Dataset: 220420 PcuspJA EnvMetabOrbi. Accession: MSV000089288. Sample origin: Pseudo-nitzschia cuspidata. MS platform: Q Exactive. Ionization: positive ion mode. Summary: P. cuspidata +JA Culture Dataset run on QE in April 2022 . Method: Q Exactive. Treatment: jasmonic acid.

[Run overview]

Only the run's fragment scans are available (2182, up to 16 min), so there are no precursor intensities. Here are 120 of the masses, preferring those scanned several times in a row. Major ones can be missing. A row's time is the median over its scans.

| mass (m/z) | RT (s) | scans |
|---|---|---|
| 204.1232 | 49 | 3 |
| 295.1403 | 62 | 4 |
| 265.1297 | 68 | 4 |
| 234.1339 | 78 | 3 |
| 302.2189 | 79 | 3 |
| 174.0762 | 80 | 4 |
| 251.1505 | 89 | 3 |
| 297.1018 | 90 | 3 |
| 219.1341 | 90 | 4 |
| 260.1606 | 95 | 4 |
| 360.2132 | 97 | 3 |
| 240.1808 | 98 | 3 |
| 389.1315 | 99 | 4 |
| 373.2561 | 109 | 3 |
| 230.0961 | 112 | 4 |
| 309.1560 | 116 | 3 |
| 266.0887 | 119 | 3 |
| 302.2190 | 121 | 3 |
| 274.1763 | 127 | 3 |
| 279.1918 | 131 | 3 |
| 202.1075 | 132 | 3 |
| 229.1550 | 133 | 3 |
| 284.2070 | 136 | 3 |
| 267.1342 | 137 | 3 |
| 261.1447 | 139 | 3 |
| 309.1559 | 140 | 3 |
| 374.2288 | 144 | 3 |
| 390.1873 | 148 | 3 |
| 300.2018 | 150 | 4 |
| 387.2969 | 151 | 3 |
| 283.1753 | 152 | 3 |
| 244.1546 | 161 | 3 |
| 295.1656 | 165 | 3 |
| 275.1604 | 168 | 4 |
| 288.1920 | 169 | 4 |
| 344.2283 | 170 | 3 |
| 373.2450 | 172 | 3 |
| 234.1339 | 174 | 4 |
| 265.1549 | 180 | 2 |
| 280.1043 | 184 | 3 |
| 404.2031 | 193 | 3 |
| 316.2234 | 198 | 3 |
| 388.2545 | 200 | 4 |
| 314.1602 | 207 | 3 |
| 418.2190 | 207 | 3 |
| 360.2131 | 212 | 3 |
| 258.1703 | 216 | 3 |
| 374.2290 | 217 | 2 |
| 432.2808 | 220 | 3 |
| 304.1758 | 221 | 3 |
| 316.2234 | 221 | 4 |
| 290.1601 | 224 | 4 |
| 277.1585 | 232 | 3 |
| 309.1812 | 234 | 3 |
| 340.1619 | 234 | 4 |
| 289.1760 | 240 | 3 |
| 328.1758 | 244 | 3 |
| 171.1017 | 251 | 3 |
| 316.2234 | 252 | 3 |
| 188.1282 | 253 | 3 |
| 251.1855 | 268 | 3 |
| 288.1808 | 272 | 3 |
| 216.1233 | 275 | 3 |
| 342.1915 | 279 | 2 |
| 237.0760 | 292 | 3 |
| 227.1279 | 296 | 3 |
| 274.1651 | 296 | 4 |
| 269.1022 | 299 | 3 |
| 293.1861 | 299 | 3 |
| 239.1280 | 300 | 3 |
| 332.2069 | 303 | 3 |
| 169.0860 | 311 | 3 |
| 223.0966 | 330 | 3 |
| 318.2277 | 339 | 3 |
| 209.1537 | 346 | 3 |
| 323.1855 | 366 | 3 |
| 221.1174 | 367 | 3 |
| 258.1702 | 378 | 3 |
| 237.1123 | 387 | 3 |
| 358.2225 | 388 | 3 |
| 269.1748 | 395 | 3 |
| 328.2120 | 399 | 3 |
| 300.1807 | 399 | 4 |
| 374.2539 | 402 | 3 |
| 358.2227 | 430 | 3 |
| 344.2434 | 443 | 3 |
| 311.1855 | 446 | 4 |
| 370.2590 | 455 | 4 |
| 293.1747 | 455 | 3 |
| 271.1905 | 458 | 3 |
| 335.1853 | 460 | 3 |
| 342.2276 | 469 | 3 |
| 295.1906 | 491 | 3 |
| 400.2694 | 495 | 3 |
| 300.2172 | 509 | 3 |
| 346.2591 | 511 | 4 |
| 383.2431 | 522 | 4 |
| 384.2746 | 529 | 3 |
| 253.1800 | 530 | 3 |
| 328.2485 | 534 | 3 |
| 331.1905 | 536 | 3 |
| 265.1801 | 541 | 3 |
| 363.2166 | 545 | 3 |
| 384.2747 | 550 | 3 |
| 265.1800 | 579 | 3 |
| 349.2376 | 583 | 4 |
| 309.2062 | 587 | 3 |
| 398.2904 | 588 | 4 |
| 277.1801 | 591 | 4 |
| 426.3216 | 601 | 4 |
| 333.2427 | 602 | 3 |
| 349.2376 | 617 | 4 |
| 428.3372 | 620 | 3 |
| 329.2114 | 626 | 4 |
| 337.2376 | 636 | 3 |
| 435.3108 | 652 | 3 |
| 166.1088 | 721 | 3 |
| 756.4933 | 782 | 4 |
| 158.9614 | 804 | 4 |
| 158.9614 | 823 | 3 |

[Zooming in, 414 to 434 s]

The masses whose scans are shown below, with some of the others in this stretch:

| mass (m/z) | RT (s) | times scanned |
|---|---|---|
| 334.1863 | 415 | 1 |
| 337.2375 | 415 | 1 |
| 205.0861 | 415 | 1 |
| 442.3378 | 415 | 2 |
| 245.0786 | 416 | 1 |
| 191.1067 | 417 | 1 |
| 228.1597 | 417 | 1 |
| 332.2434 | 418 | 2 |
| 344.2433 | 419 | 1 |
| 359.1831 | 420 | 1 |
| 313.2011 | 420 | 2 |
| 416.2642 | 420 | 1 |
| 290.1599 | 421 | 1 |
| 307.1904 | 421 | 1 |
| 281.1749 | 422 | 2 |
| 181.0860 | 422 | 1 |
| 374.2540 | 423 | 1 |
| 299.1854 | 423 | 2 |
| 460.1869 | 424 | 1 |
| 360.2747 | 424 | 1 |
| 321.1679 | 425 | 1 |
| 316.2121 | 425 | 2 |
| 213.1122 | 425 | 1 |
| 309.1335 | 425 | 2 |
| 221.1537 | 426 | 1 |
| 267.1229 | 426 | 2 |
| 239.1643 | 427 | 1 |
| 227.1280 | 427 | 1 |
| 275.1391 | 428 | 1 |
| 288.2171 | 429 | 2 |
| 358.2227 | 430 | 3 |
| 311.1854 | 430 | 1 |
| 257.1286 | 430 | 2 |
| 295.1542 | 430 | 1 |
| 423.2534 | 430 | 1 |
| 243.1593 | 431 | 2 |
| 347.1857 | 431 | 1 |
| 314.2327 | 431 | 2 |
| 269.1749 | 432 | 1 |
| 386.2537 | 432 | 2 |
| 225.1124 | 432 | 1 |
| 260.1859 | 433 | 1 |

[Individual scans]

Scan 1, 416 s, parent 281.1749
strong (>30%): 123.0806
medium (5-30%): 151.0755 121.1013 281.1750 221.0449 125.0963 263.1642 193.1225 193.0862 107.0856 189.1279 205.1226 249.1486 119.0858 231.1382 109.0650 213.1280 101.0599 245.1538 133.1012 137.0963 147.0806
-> Ion formula C16H25O4+; adduct and structure open. Estimated probability 1.00.
Assigned peaks:
- 101.0599 = C5H9O2+
- 107.0856 = C8H11+
- 109.0650 = C7H9O+
- 119.0858 = C9H11+
- 125.0963 = C8H13O+
- 147.0806 = C10H11O+
- 151.0755 = C9H11O2+
- 189.1279 = C13H17O+ (loss of C3H8O3)
- 193.0862 = C11H13O3+ (loss of C5H12O)
- 193.1225 = C12H17O2+ (loss of C4H8O2)
- 205.1226 = C13H17O2+ (loss of C3H8O2)
- 213.1280 = C15H17O+
- 231.1382 = C15H19O2+
- 245.1538 = C16H21O2+ (loss of 2 H2O)
- 249.1486 = C15H21O3+ (loss of CH4O)
- 263.1642 = C16H23O3+ (loss of H2O)
- 281.1750 = C16H25O4+ (precursor)

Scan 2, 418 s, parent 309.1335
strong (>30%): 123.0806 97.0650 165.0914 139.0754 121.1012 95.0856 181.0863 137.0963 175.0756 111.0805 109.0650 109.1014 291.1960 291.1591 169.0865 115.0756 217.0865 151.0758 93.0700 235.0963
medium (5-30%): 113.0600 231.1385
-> Likely formula C16H20O6 ([M+H]+, ion C16H21O6+). Estimated probability 0.80.
Structure candidates for C16H20O6 [M+H]+, most likely first:
- Nemanifuranone F, CC=CC1(C(C)CC2=C(C)C(=O)C(O)O2)OC(=O)C(O)=C1C (7%)
- COC1OC2(OC(=O)C3(C)OC32)C(O)C12C1CC=C(C)C2C1 (3%)
- not listed (90%)
Assigned peaks:
- 93.0700 = C7H9+
- 95.0856 = C7H11+
- 97.0650 = C6H9O+
- 109.0650 = C7H9O+
- 109.1014 = C8H13+
- 111.0805 = C7H11O+
- 113.0600 = C6H9O2+
- 115.0756 = C6H11O2+
- 139.0754 = C8H11O2+
- 151.0758 = C9H11O2+
- 165.0914 = C10H13O2+
- 169.0865 = C9H13O3+
- 175.0756 = C11H11O2+
- 181.0863 = C10H13O3+
- 217.0865 = C13H13O3+ (loss of C3H8O3)
- 231.1385 = C15H19O2+ (loss of CH2O4)
- 235.0963 = C13H15O4+ (loss of C3H6O2)

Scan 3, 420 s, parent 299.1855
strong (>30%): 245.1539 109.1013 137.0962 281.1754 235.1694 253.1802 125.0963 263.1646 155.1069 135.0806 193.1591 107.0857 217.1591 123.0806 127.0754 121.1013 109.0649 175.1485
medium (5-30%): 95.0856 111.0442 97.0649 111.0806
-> Ion formula C16H27O5+; adduct and structure open. Estimated probability 0.99.
Assigned peaks:
- 95.0856 = C7H11+
- 97.0649 = C6H9O+
- 107.0857 = C8H11+
- 109.0649 = C7H9O+
- 109.1013 = C8H13+
- 111.0442 = C6H7O2+
- 111.0806 = C7H11O+
- 125.0963 = C8H13O+
- 127.0754 = C7H11O2+
- 135.0806 = C9H11O+
- 155.1069 = C9H15O2+
- 175.1485 = C13H19+
- 193.1591 = C13H21O+
- 217.1591 = C15H21O+
- 235.1694 = C15H23O2+ (loss of CH2O2 + H2O)
- 245.1539 = C16H21O2+ (loss of 3 H2O)
- 253.1802 = C15H25O3+ (loss of CH2O2)
- 263.1646 = C16H23O3+ (loss of 2 H2O)
- 281.1754 = C16H25O4+ (loss of H2O)

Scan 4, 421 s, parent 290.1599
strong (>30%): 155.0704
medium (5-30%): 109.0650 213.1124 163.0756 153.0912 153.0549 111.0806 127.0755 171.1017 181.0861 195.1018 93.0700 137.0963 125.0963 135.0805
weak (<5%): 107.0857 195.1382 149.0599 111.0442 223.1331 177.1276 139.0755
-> Likely formula C13H20O6 ([M+NH4]+, ion C13H24NO6+). Estimated probability 0.95.
Assigned peaks:
- 93.0700 = C7H9+
- 107.0857 = C8H11+
- 109.0650 = C7H9O+
- 111.0806 = C7H11O+
- 125.0963 = C8H13O+
- 127.0755 = C7H11O2+
- 135.0805 = C9H11O+
- 149.0599 = C9H9O2+
- 153.0549 = C8H9O3+
- 153.0912 = C9H13O2+
- 155.0704 = C8H11O3+
- 163.0756 = C10H11O2+
- 171.1017 = C9H15O3+
- 181.0861 = C10H13O3+
- 195.1018 = C11H15O3+
- 195.1382 = C12H19O2+ (loss of CH5NO4)
- 213.1124 = C11H17O4+ (loss of C2H7NO2)

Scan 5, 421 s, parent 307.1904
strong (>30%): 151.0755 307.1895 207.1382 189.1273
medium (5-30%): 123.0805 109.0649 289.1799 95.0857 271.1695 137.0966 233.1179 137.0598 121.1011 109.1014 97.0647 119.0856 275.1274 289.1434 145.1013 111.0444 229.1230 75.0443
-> Ion formula C18H27O4+; adduct and structure open. Estimated probability 1.00.
Assigned peaks:
- 75.0443 = C3H7O2+
- 95.0857 = C7H11+
- 97.0647 = C6H9O+
- 109.0649 = C7H9O+
- 109.1014 = C8H13+
- 111.0444 = C6H7O2+
- 119.0856 = C9H11+
- 137.0598 = C8H9O2+
- 145.1013 = C11H13+
- 151.0755 = C9H11O2+
- 189.1273 = C13H17O+
- 207.1382 = C13H19O2+
- 229.1230 = C15H17O2+
- 233.1179 = C14H17O3+ (loss of C4H10O)
- 271.1695 = C18H23O2+ (loss of 2 H2O)
- 289.1799 = C18H25O3+ (loss of H2O)
- 307.1895 = C18H27O4+ (precursor)

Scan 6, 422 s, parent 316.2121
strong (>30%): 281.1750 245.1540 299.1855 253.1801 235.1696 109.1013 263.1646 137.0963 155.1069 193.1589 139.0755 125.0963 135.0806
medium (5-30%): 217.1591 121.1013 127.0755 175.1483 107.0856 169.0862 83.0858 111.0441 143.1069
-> Likely formula C16H26O5 ([M+NH4]+, ion C16H30NO5+). Estimated probability 0.96.
Assigned peaks:
- 83.0858 = C6H11+
- 107.0856 = C8H11+
- 109.1013 = C8H13+
- 111.0441 = C6H7O2+
- 125.0963 = C8H13O+
- 127.0755 = C7H11O2+
- 135.0806 = C9H11O+
- 139.0755 = C8H11O2+
- 143.1069 = C8H15O2+
- 155.1069 = C9H15O2+
- 169.0862 = C9H13O3+
- 175.1483 = C13H19+
- 193.1589 = C13H21O+
- 217.1591 = C15H21O+
- 235.1696 = C15H23O2+
- 245.1540 = C16H21O2+
- 253.1801 = C15H25O3+ (loss of CH5NO2)
- 263.1646 = C16H23O3+ (loss of 2 H2O + NH3)
- 281.1750 = C16H25O4+ (loss of H2O + NH3)
- 299.1855 = C16H27O5+ (loss of NH3)

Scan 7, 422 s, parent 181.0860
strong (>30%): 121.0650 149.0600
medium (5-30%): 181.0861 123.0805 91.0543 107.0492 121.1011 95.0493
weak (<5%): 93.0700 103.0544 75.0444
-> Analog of 2,6-Dimethoxy-4-methylphenol (COc1cc(C)cc(OC)c1O); mass difference +12.0000, +C. Ion C10H13O3+, neutral C10H12O3. Treat the relationship as a lead only.
Assigned peaks:
- 91.0543 = C7H7+ (loss of C3H6O3)
- 93.0700 = C7H9+ (loss of C3H4O3)
- 95.0493 = C6H7O+ (loss of C4H6O2)
- 103.0544 = C8H7+ (loss of C2H6O3)
- 107.0492 = C7H7O+ (loss of C3H6O2)
- 121.0650 = C8H9O+ (loss of C2H4O2)
- 149.0600 = C9H9O2+ (loss of CH4O)
- 181.0861 = C10H13O3+ (precursor)

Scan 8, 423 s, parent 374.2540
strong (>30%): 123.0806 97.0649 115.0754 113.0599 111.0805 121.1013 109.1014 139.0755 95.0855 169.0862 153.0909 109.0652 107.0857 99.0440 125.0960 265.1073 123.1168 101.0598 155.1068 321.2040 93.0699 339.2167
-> Likely formula C19H32O6 ([M+NH4]+, ion C19H36NO6+). Estimated probability 0.90.
Assigned peaks:
- 93.0699 = C7H9+
- 95.0855 = C7H11+
- 97.0649 = C6H9O+
- 99.0440 = C5H7O2+
- 101.0598 = C5H9O2+
- 107.0857 = C8H11+
- 109.0652 = C7H9O+
- 109.1014 = C8H13+
- 111.0805 = C7H11O+
- 113.0599 = C6H9O2+
- 115.0754 = C6H11O2+
- 123.1168 = C9H15+
- 125.0960 = C8H13O+
- 139.0755 = C8H11O2+
- 153.0909 = C9H13O2+
- 155.1068 = C9H15O2+
- 169.0862 = C9H13O3+
- 339.2167 = C19H31O5+ (loss of H2O + NH3)

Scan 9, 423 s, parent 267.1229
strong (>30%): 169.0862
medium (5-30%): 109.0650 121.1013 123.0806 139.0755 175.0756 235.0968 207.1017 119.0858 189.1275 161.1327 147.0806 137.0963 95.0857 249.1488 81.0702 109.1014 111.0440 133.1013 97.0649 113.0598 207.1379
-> Ion formula C14H19O5+; adduct and structure open. Estimated probability 1.00.
Assigned peaks:
- 81.0702 = C6H9+
- 95.0857 = C7H11+
- 97.0649 = C6H9O+
- 109.0650 = C7H9O+
- 109.1014 = C8H13+
- 111.0440 = C6H7O2+
- 113.0598 = C6H9O2+
- 119.0858 = C9H11+
- 139.0755 = C8H11O2+
- 147.0806 = C10H11O+
- 161.1327 = C12H17+
- 169.0862 = C9H13O3+ (loss of C5H6O2)
- 175.0756 = C11H11O2+ (loss of C3H8O3)
- 189.1275 = C13H17O+ (loss of CH2O4)
- 207.1017 = C12H15O3+ (loss of C2H4O2)
- 235.0968 = C13H15O4+ (loss of CH4O)

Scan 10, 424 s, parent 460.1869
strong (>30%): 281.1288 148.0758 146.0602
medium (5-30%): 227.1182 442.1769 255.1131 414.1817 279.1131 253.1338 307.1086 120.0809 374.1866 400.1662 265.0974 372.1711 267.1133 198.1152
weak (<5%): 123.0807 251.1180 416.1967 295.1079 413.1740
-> Likely formula C26H25N3O5 ([M+H]+, ion C26H26N3O5+). Estimated probability 0.86. Class: Benzene and substituted derivatives.
Assigned peaks:
- 120.0809 = C8H10N+
- 146.0602 = C9H8NO+
- 148.0758 = C9H10NO+
- 227.1182 = C14H15N2O+
- 251.1180 = C16H15N2O+
- 253.1338 = C16H17N2O+
- 255.1131 = C15H15N2O2+
- 265.0974 = C16H13N2O2+
- 267.1133 = C16H15N2O2+
- 279.1131 = C17H15N2O2+
- 281.1288 = C17H17N2O2+
- 307.1086 = C18H15N2O3+
- 372.1711 = C23H22N3O2+ (loss of C3H4O3)
- 374.1866 = C23H24N3O2+ (loss of C3H2O3)
- 400.1662 = C24H22N3O3+ (loss of C2H4O2)
- 414.1817 = C25H24N3O3+ (loss of CH2O2)
- 416.1967 = C25H26N3O3+ (loss of CO2)
- 442.1769 = C26H24N3O4+ (loss of H2O)

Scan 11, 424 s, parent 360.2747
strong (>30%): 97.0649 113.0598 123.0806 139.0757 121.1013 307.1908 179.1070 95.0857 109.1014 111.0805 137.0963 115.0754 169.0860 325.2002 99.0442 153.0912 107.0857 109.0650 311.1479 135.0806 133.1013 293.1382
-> Best ion formula, uncertain: C19H38NO5+. Estimated probability 0.72.
Assigned peaks:
- 95.0857 = C7H11+
- 97.0649 = C6H9O+
- 99.0442 = C5H7O2+
- 107.0857 = C8H11+
- 109.0650 = C7H9O+
- 109.1014 = C8H13+
- 111.0805 = C7H11O+
- 113.0598 = C6H9O2+
- 115.0754 = C6H11O2+
- 135.0806 = C9H11O+
- 139.0757 = C8H11O2+
- 153.0912 = C9H13O2+
- 169.0860 = C9H13O3+
- 179.1070 = C11H15O2+

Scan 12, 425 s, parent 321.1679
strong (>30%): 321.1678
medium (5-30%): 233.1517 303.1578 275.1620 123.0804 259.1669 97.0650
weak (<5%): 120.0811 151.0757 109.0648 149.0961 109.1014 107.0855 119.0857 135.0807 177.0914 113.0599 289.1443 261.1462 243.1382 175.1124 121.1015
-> Mass differences fit H2O to 303.1578, CH2O2 to 275.1620, C2H4O2 to 261.1462. Small ions: 151.0757 C9H11O2+, 149.0961 C10H13O+, 135.0807 C9H11O+, 120.0811 C8H10N+, 119.0857 C9H11+, 113.0599 C6H9O2+, 109.1014 C8H13+, 109.0648 C7H9O+, 107.0855 C8H11+, 97.0650 C6H9O+. Possible markers: 120.0811 (phenylalanine immonium). Tentative formulas, best first: C16H26NaO5+ 0.29.

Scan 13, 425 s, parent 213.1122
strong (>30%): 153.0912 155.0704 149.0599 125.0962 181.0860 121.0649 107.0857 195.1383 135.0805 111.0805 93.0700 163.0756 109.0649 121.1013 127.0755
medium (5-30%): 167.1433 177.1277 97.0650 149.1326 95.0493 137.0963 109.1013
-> Ion formula C11H17O4+; adduct and structure open. May be an in-source fragment. Estimated probability 0.99.
Assigned peaks:
- 93.0700 = C7H9+
- 95.0493 = C6H7O+
- 97.0650 = C6H9O+
- 107.0857 = C8H11+
- 109.0649 = C7H9O+
- 109.1013 = C8H13+
- 111.0805 = C7H11O+
- 121.0649 = C8H9O+ (loss of C3H8O3)
- 125.0962 = C8H13O+ (loss of C3H4O3)
- 127.0755 = C7H11O2+ (loss of C4H6O2)
- 135.0805 = C9H11O+ (loss of C2H6O3)
- 149.0599 = C9H9O2+
- 153.0912 = C9H13O2+ (loss of C2H4O2)
- 155.0704 = C8H11O3+ (loss of C3H6O)
- 163.0756 = C10H11O2+
- 181.0860 = C10H13O3+ (loss of CH4O)

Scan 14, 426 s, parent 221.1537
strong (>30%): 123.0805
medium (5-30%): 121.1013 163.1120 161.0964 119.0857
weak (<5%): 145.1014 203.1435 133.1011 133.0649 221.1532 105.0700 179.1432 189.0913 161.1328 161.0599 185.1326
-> Ion formula C14H21O2+; adduct and structure open. Estimated probability 1.00.
Assigned peaks:
- 119.0857 = C9H11+
- 145.1014 = C11H13+ (loss of C3H8O2)
- 161.0964 = C11H13O+ (loss of C3H8O)
- 163.1120 = C11H15O+ (loss of C3H6O)
- 203.1435 = C14H19O+ (loss of H2O)
- 221.1532 = C14H21O2+ (precursor)

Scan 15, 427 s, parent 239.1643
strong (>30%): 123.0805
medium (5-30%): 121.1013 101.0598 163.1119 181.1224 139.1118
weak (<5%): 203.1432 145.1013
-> Ion formula C14H23O3+; adduct and structure open. Estimated probability 0.97.
Assigned peaks:
- 101.0598 = C5H9O2+
- 139.1118 = C9H15O+
- 163.1119 = C11H15O+ (loss of C3H8O2)
- 181.1224 = C11H17O2+ (loss of C3H6O)

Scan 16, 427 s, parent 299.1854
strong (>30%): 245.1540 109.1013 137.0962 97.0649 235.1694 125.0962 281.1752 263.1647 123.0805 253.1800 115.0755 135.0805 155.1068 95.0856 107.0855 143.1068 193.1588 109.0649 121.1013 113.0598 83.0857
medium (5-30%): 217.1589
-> Ion formula C16H27O5+; adduct and structure open. Estimated probability 0.99.
Assigned peaks:
- 83.0857 = C6H11+
- 95.0856 = C7H11+
- 97.0649 = C6H9O+
- 107.0855 = C8H11+
- 109.0649 = C7H9O+
- 109.1013 = C8H13+
- 113.0598 = C6H9O2+
- 115.0755 = C6H11O2+
- 125.0962 = C8H13O+
- 135.0805 = C9H11O+
- 143.1068 = C8H15O2+
- 155.1068 = C9H15O2+
- 193.1588 = C13H21O+
- 217.1589 = C15H21O+
- 235.1694 = C15H23O2+ (loss of CH2O2 + H2O)
- 245.1540 = C16H21O2+ (loss of 3 H2O)
- 253.1800 = C15H25O3+ (loss of CH2O2)
- 263.1647 = C16H23O3+ (loss of 2 H2O)
- 281.1752 = C16H25O4+ (loss of H2O)

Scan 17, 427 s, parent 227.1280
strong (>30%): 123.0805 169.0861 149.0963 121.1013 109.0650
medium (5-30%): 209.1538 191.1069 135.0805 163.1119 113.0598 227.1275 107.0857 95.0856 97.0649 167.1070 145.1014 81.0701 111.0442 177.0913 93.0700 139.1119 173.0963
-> Ion formula C12H19O4+; adduct and structure open. Estimated probability 1.00.
Assigned peaks:
- 81.0701 = C6H9+
- 93.0700 = C7H9+
- 95.0856 = C7H11+
- 97.0649 = C6H9O+
- 107.0857 = C8H11+
- 109.0650 = C7H9O+
- 111.0442 = C6H7O2+
- 113.0598 = C6H9O2+
- 135.0805 = C9H11O+ (loss of C3H8O3)
- 139.1119 = C9H15O+ (loss of C3H4O3)
- 145.1014 = C11H13+
- 149.0963 = C10H13O+ (loss of C2H6O3)
- 163.1119 = C11H15O+ (loss of CH2O2 + H2O)
- 167.1070 = C10H15O2+ (loss of C2H4O2)
- 169.0861 = C9H13O3+ (loss of C3H6O)
- 173.0963 = C12H13O+ (loss of 3 H2O)
- 177.0913 = C11H13O2+
- 191.1069 = C12H15O2+ (loss of 2 H2O)
- 227.1275 = C12H19O4+ (precursor)

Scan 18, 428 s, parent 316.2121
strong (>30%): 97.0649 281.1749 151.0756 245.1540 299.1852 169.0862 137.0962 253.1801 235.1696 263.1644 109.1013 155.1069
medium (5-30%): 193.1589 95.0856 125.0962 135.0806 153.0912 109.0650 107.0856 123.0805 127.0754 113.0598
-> Likely formula C16H26O5 ([M+NH4]+, ion C16H30NO5+). Estimated probability 0.95.
Assigned peaks:
- 95.0856 = C7H11+
- 97.0649 = C6H9O+
- 107.0856 = C8H11+
- 109.0650 = C7H9O+
- 109.1013 = C8H13+
- 113.0598 = C6H9O2+
- 125.0962 = C8H13O+
- 127.0754 = C7H11O2+
- 135.0806 = C9H11O+
- 151.0756 = C9H11O2+
- 153.0912 = C9H13O2+
- 155.1069 = C9H15O2+
- 169.0862 = C9H13O3+
- 193.1589 = C13H21O+
- 235.1696 = C15H23O2+
- 245.1540 = C16H21O2+
- 253.1801 = C15H25O3+ (loss of CH5NO2)
- 263.1644 = C16H23O3+ (loss of 2 H2O + NH3)
- 281.1749 = C16H25O4+ (loss of H2O + NH3)
- 299.1852 = C16H27O5+ (loss of NH3)

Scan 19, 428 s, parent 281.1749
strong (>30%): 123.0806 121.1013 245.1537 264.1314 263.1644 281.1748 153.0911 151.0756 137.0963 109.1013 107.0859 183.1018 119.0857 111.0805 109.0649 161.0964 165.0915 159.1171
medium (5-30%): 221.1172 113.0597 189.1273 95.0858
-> Ion formula C16H25O4+; adduct and structure open. Estimated probability 1.00.
Assigned peaks:
- 95.0858 = C7H11+
- 107.0859 = C8H11+
- 109.0649 = C7H9O+
- 109.1013 = C8H13+
- 111.0805 = C7H11O+
- 113.0597 = C6H9O2+
- 119.0857 = C9H11+
- 151.0756 = C9H11O2+
- 153.0911 = C9H13O2+
- 159.1171 = C12H15+
- 161.0964 = C11H13O+
- 165.0915 = C10H13O2+
- 183.1018 = C10H15O3+ (loss of C6H10O)
- 189.1273 = C13H17O+ (loss of C3H8O3)
- 221.1172 = C13H17O3+ (loss of C3H8O)
- 245.1537 = C16H21O2+ (loss of 2 H2O)
- 263.1644 = C16H23O3+ (loss of H2O)
- 281.1748 = C16H25O4+ (precursor)

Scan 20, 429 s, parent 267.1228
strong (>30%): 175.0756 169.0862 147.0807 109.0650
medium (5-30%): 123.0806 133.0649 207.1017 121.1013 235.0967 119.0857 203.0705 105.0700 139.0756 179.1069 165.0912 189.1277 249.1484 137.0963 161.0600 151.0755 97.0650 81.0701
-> Ion formula C14H19O5+; adduct and structure open. Estimated probability 1.00.
Assigned peaks:
- 81.0701 = C6H9+
- 97.0650 = C6H9O+
- 105.0700 = C8H9+
- 109.0650 = C7H9O+
- 119.0857 = C9H11+
- 133.0649 = C9H9O+
- 139.0756 = C8H11O2+
- 147.0807 = C10H11O+
- 151.0755 = C9H11O2+
- 161.0600 = C10H9O2+
- 165.0912 = C10H13O2+
- 169.0862 = C9H13O3+ (loss of C5H6O2)
- 175.0756 = C11H11O2+ (loss of C3H8O3)
- 179.1069 = C11H15O2+ (loss of C3H4O3)
- 189.1277 = C13H17O+ (loss of CH2O4)
- 203.0705 = C12H11O3+
- 207.1017 = C12H15O3+ (loss of C2H4O2)
- 235.0967 = C13H15O4+ (loss of CH4O)

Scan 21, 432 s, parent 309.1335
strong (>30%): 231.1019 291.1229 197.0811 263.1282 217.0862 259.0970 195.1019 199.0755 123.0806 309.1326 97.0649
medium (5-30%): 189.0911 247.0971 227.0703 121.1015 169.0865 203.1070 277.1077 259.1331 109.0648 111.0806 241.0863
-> Likely formula C16H20O6 ([M+H]+, ion C16H21O6+). Estimated probability 0.94. Class: Prenol lipids.
Assigned peaks:
- 97.0649 = C6H9O+
- 109.0648 = C7H9O+
- 111.0806 = C7H11O+
- 169.0865 = C9H13O3+
- 189.0911 = C12H13O2+
- 195.1019 = C11H15O3+
- 197.0811 = C10H13O4+
- 199.0755 = C13H11O2+
- 203.1070 = C13H15O2+
- 217.0862 = C13H13O3+ (loss of C3H8O3)
- 227.0703 = C14H11O3+
- 231.1019 = C14H15O3+ (loss of C2H6O3)
- 241.0863 = C15H13O3+
- 247.0971 = C14H15O4+ (loss of C2H6O2)
- 259.0970 = C15H15O4+
- 263.1282 = C15H19O4+ (loss of CH2O2)
- 277.1077 = C15H17O5+ (loss of CH4O)
- 291.1229 = C16H19O5+ (loss of H2O)
- 309.1326 = C16H21O6+ (precursor)

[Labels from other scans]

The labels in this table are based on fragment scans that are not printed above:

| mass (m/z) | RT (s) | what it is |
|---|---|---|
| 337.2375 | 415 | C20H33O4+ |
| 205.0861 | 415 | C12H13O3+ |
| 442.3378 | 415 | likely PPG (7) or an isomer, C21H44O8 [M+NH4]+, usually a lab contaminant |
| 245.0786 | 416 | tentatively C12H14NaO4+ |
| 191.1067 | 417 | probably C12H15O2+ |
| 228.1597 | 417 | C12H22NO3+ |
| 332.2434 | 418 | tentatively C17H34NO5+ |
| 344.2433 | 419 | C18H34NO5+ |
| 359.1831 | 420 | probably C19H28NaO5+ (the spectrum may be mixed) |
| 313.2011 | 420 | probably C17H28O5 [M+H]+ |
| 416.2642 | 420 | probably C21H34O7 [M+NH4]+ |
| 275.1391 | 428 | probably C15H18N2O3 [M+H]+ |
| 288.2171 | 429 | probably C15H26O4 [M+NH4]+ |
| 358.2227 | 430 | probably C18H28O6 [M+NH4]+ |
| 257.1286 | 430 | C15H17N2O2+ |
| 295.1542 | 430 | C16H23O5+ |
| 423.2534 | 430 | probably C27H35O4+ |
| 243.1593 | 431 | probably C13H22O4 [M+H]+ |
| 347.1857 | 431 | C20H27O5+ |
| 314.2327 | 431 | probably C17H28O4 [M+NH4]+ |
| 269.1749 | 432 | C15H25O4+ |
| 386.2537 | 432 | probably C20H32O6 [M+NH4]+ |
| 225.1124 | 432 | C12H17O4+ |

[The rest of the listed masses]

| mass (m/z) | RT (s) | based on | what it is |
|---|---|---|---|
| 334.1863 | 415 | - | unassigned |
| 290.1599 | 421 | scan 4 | probably C13H20O6 [M+NH4]+ |
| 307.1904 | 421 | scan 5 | C18H27O4+ |
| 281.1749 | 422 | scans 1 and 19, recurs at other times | C16H25O4+ (perhaps background, or a peak's tail) |
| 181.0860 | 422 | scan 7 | C10H13O3+ |
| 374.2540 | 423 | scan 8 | probably C19H32O6 [M+NH4]+ |
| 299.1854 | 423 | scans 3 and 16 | C16H27O5+ |
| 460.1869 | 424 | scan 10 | probably C26H25N3O5 [M+H]+ |
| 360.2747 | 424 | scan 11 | tentatively C19H38NO5+ |
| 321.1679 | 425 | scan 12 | unassigned |
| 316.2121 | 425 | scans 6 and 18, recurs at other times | probably C16H26O5 [M+NH4]+ (perhaps background, or a peak's tail) |
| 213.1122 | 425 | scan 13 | C11H17O4+ |
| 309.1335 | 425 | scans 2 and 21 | probably C16H20O6 [M+H]+ |
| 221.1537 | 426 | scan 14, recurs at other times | C14H21O2+ (perhaps background, or a peak's tail) |
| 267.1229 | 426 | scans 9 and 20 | C14H19O5+ |
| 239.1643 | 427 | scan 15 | C14H23O3+ |
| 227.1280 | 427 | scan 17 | C12H19O4+ |
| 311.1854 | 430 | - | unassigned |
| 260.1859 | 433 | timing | probably [M+NH4]+ of the molecule that gives 243.1593 (C13H22O4) |

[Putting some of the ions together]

- At 431 s, 2 masses probably come from one molecule, C13H22O4: 243.1593 [M+H]+ and 260.1859 [M+NH4]+.